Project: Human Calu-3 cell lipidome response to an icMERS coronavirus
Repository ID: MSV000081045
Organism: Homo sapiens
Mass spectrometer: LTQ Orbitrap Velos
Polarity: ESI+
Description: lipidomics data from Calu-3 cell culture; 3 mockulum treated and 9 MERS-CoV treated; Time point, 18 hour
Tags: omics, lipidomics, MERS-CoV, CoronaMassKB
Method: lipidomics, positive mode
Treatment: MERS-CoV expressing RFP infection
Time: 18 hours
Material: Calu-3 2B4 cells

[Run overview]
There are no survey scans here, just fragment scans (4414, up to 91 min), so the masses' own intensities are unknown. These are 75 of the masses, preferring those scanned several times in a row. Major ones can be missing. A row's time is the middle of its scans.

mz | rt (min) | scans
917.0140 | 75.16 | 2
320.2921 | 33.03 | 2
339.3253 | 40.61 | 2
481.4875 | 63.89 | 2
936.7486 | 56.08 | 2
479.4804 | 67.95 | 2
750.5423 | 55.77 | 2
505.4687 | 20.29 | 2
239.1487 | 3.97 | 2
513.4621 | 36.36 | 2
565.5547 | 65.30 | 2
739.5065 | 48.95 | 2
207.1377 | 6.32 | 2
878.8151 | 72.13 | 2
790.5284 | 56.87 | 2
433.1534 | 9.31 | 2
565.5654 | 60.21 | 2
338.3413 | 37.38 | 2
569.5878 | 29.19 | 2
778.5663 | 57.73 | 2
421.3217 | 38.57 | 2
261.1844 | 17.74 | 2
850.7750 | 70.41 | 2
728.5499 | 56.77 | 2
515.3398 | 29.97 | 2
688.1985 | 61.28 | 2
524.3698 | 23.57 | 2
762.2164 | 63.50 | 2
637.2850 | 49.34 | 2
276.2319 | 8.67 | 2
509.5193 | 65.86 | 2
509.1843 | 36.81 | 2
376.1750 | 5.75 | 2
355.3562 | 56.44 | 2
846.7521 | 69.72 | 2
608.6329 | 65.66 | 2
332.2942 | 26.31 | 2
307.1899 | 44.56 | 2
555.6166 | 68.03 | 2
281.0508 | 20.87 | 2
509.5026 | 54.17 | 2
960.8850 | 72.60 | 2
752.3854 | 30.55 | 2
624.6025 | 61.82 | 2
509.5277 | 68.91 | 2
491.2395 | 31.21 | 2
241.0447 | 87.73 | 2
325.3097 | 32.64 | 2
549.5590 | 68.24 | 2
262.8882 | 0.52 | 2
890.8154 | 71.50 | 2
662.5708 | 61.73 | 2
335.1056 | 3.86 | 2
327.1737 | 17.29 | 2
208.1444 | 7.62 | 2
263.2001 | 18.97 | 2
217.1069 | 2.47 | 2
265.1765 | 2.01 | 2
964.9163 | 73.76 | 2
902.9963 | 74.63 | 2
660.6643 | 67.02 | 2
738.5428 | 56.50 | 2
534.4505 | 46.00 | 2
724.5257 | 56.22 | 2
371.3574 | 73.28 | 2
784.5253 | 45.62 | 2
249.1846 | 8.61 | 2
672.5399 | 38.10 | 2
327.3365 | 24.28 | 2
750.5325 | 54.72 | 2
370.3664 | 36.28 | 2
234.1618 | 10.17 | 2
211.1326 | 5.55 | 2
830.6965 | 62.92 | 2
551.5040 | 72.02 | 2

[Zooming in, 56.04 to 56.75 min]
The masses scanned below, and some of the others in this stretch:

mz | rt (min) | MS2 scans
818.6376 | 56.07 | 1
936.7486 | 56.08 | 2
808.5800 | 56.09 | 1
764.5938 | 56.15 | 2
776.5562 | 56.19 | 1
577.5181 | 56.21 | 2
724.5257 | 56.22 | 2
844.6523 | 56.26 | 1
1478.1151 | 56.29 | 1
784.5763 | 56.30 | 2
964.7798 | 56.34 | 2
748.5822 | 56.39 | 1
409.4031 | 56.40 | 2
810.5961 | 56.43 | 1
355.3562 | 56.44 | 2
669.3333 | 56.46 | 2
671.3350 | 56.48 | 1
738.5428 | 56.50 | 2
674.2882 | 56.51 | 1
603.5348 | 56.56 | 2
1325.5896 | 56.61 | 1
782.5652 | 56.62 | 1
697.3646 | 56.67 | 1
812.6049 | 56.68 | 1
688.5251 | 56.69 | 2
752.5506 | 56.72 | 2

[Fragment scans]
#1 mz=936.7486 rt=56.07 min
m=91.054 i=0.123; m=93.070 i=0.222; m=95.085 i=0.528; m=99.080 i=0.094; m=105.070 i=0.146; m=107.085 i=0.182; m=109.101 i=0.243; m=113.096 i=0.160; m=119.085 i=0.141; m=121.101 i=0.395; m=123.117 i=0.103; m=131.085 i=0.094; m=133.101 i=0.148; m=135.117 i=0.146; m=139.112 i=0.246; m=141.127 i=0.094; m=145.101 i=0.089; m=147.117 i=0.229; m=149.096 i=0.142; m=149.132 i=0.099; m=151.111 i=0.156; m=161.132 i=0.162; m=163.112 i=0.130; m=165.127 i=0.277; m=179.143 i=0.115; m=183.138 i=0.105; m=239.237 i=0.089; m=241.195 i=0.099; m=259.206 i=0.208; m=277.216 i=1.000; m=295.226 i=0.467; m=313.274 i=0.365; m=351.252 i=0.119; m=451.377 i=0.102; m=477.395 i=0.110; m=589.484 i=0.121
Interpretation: Tentative composition C55H102NO10+.
Annotated peaks:
- 91.054 C7H7+
- 93.070 C7H9+
- 95.085 C7H11+
- 99.080 C6H11O+
- 105.070 C8H9+
- 107.085 C8H11+
- 109.101 C8H13+
- 113.096 C7H13O+
- 119.085 C9H11+
- 121.101 C9H13+
- 123.117 C9H15+
- 131.085 C10H11+
- 133.101 C10H13+
- 135.117 C10H15+
- 139.112 C9H15O+
- 141.127 C9H17O+
- 145.101 C11H13+
- 147.117 C11H15+
- 149.096 C10H13O+
- 149.132 C11H17+
- 151.111 C10H15O+
- 161.132 C12H17+
- 163.112 C11H15O+
- 165.127 C11H17O+
- 179.143 C12H19O+
- 183.138 C11H19O2+
- 239.237 C16H31O+
- 241.195 C18H25+
- 259.206 C18H27O+
- 277.216 C18H29O2+
- 295.226 C18H31O3+
- 313.274 C19H37O3+
- 351.252 C21H35O4+
- 451.377 C28H51O4+
- 477.395 C30H53O4+
- 589.484 C37H65O5+

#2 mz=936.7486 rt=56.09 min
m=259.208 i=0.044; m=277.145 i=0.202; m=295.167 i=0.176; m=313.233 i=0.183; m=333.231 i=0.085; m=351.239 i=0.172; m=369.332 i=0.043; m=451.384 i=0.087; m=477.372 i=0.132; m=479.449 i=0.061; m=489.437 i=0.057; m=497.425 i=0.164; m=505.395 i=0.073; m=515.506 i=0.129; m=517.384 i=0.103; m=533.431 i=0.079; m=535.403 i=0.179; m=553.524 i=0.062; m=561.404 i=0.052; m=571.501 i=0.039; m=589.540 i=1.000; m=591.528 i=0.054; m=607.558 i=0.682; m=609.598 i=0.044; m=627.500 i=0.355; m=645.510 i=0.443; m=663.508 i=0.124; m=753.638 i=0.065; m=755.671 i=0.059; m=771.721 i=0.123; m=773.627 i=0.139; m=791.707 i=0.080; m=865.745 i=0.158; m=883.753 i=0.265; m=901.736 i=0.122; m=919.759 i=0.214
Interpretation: Tentative composition C55H102NO10+. Class: Glycerolipids. A better scan would help confirm this.
Annotated peaks:
- 277.145 C19H19NO+•
- 351.239 C20H33NO4+•
- 477.372 C33H49O2+
- 515.506 C35H65NO+•
- 589.540 C35H73O6+
- 609.598 C43H77O+
- 645.510 C40H69O6+
- 663.508 C39H69NO7+•
- 755.671 C53H87O2+
- 771.721 C51H95O4+
- 773.627 C48H85O7+
- 865.745 C53H101O8+
- 901.736 C55H99NO8+•

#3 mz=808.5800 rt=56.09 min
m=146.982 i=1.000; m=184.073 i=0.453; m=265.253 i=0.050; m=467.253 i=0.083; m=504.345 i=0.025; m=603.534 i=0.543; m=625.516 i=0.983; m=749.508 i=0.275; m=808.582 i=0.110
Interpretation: Tentatively the lipid PC 36:2 (C44H84NO8P, [M+Na]+). A better scan would help confirm this.
Annotated peaks:
- 146.982 C2H5NaO4P+
- 265.253 C18H33O+
- 467.253 C23H41NaO6P+
- 749.508 C41H75NaO8P+
- 808.582 C44H84NNaO8P+ (precursor)

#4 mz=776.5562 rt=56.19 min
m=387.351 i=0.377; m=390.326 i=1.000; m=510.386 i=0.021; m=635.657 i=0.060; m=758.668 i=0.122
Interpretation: Tentatively the lipid PE 40:5 (C45H80NO8P, [M+H-H2O]+). A better scan would help confirm this.
Annotated peaks:
- 387.351 C26H45NO+•

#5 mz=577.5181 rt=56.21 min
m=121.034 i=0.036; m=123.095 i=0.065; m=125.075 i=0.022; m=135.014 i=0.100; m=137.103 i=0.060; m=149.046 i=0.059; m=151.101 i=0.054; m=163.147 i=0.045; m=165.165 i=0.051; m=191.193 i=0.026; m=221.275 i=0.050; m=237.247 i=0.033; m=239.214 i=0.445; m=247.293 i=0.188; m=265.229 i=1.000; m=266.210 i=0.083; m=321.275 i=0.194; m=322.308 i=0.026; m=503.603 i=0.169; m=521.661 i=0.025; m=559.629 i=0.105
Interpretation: Ion formula C37H69O4+; adduct and structure open. A better scan would help confirm this.

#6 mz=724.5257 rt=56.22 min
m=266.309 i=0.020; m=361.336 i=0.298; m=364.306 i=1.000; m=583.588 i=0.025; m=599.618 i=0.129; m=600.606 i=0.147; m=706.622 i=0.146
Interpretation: Ion formula C41H75NO7P+; adduct and structure open. A better scan would help confirm this.

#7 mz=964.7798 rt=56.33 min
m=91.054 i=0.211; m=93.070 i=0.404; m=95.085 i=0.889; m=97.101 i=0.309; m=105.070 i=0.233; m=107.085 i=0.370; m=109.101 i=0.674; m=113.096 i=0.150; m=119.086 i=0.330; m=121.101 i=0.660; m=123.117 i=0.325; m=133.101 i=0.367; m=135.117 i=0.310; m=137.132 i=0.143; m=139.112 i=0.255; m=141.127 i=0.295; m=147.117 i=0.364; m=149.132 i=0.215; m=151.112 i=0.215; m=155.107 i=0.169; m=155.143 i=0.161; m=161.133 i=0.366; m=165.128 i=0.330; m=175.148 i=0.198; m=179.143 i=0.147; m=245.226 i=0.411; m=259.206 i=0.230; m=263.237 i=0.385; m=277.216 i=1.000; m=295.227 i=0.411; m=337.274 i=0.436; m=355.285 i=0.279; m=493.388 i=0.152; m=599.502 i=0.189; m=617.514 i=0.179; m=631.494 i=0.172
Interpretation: Tentative composition C57H106NO10+.
Annotated peaks:
- 91.054 C7H7+
- 93.070 C7H9+
- 95.085 C7H11+
- 97.101 C7H13+
- 105.070 C8H9+
- 107.085 C8H11+
- 109.101 C8H13+
- 113.096 C7H13O+
- 119.086 C9H11+
- 121.101 C9H13+
- 123.117 C9H15+
- 133.101 C10H13+
- 135.117 C10H15+
- 137.132 C10H17+
- 139.112 C9H15O+
- 141.127 C9H17O+
- 147.117 C11H15+
- 149.132 C11H17+
- 151.112 C10H15O+
- 155.107 C9H15O2+
- 155.143 C10H19O+
- 161.133 C12H17+
- 165.128 C11H17O+
- 175.148 C13H19+
- 179.143 C12H19O+
- 245.226 C18H29+
- 259.206 C18H27O+
- 263.237 C18H31O+
- 277.216 C18H29O2+
- 295.227 C18H31O3+
- 337.274 C21H37O3+
- 355.285 C21H39O4+
- 493.388 C30H53O5+
- 599.502 C39H67O4+
- 617.514 C39H69O5+
- 631.494 C39H67O6+

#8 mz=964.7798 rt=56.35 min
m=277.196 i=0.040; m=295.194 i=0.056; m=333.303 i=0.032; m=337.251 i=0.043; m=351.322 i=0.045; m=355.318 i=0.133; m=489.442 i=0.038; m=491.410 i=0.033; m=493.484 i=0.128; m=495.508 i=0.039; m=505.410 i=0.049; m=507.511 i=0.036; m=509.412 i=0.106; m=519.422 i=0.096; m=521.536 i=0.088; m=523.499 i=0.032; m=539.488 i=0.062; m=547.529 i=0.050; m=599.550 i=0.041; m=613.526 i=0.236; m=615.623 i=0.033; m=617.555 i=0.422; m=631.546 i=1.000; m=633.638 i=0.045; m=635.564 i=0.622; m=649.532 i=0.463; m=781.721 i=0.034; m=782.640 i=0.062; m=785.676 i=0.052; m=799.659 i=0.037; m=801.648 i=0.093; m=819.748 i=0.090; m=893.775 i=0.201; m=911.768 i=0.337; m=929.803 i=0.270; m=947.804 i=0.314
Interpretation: Tentative composition C57H106NO10+. A better scan would help confirm this.

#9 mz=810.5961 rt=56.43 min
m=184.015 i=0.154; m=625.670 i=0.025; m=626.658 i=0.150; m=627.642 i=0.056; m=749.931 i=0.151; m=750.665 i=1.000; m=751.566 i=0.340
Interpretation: Tentative composition C46H85NO8P+. A better scan would help confirm this. Some main peaks are unassigned, so the spectrum may be mixed.

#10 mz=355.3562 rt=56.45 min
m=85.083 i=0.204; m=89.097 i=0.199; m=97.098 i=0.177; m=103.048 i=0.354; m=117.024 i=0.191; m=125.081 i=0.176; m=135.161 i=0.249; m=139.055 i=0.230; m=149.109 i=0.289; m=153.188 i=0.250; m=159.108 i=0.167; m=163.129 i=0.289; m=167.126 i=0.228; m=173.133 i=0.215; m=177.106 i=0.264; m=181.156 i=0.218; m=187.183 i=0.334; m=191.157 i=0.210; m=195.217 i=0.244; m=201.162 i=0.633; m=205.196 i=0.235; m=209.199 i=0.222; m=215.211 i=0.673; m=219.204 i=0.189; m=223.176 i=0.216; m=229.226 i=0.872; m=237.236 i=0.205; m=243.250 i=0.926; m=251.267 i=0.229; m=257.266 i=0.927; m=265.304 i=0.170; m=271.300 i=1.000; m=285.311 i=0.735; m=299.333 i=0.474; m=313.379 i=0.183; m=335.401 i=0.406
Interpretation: Tentative composition C23H47O2+. Some main peaks are unassigned, so the spectrum may be mixed.

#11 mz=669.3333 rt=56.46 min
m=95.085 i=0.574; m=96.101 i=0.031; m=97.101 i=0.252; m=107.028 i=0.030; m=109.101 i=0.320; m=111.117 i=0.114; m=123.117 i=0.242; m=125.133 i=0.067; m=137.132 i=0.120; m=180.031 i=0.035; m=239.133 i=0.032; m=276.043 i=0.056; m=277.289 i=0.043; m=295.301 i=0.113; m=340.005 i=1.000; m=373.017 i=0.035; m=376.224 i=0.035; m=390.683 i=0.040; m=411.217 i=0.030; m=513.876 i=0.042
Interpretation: Fragments with one fitting formula: 137.132 C10H17+, 125.133 C9H17+, 123.117 C9H15+, 111.117 C8H15+, 109.101 C8H13+, 97.101 C7H13+, 95.085 C7H11+. Formula: undetermined. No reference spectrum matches.

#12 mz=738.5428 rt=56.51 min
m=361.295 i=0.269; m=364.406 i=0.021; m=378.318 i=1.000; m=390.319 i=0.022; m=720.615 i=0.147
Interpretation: Ion formula C42H77NO7P+; adduct and structure open. A better scan would help confirm this.

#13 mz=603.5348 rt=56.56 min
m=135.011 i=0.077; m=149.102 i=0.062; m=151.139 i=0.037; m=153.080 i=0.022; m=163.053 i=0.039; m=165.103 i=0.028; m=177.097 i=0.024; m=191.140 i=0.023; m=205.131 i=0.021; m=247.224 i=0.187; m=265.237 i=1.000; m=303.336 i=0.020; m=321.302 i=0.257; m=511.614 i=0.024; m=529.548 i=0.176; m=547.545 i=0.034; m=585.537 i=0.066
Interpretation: Tentative composition C39H71O4+. A better scan would help confirm this.

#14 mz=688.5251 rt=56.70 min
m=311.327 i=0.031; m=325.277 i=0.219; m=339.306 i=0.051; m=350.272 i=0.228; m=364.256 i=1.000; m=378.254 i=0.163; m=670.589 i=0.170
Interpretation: Tentative composition C38H75NO7P+. Some main peaks are unassigned, so the spectrum may be mixed.

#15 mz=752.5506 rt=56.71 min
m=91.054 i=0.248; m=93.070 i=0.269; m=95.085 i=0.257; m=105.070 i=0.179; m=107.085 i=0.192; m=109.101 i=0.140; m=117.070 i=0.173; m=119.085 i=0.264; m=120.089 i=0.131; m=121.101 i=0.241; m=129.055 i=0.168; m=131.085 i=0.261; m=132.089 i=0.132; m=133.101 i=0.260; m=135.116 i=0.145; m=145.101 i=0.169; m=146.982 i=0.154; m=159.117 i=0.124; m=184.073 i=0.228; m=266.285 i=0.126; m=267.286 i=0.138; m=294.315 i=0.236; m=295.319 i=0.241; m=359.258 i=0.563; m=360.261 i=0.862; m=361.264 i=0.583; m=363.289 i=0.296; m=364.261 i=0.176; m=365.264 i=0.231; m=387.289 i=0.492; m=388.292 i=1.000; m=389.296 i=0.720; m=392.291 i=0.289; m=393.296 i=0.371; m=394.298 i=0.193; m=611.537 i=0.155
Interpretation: Fragments with one fitting formula: 159.117 C12H15+, 145.101 C11H13+, 135.116 C10H15+, 133.101 C10H13+, 131.085 C10H11+, 129.055 C6H9O3+, 121.101 C9H13+, 119.085 C9H11+, 117.070 C9H9+, 109.101 C8H13+, 107.085 C8H11+, 105.070 C8H9+, 95.085 C7H11+, 93.070 C7H9+, 91.054 C7H7+. Often a marker: 91.054 (benzyl or tropylium); isomers are possible. Formula: undetermined. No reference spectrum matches.

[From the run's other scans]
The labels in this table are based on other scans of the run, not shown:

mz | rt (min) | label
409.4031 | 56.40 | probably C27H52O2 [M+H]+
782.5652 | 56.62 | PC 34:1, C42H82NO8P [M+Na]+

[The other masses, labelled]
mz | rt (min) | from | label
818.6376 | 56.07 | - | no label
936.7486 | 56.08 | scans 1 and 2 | tentatively C55H102NO10+
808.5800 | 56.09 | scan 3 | tentatively PC 36:2, C44H84NO8P [M+Na]+
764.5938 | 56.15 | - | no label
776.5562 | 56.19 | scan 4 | tentatively PE 40:5, C45H80NO8P [M+H-H2O]+
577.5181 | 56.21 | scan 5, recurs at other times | probably C37H69O4+ (perhaps background, or a peak's tail)
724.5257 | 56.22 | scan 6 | probably C41H75NO7P+
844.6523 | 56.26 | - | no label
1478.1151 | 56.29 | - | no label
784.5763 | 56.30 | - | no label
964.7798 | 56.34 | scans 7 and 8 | tentatively C57H106NO10+
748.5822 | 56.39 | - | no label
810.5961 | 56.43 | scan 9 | tentatively C46H85NO8P+ (the spectrum may be mixed)
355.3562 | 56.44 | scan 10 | tentatively C23H47O2+ (the spectrum may be mixed)
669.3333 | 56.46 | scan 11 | no label
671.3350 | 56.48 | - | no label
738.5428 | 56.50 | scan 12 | probably C42H77NO7P+
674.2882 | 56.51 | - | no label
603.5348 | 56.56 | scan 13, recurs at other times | tentatively C39H71O4+ (perhaps background, or a peak's tail)
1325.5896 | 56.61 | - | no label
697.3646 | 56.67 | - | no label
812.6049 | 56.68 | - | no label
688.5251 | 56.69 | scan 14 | tentatively C38H75NO7P+ (the spectrum may be mixed)
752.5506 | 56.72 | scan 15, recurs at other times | no label (perhaps background, or a peak's tail)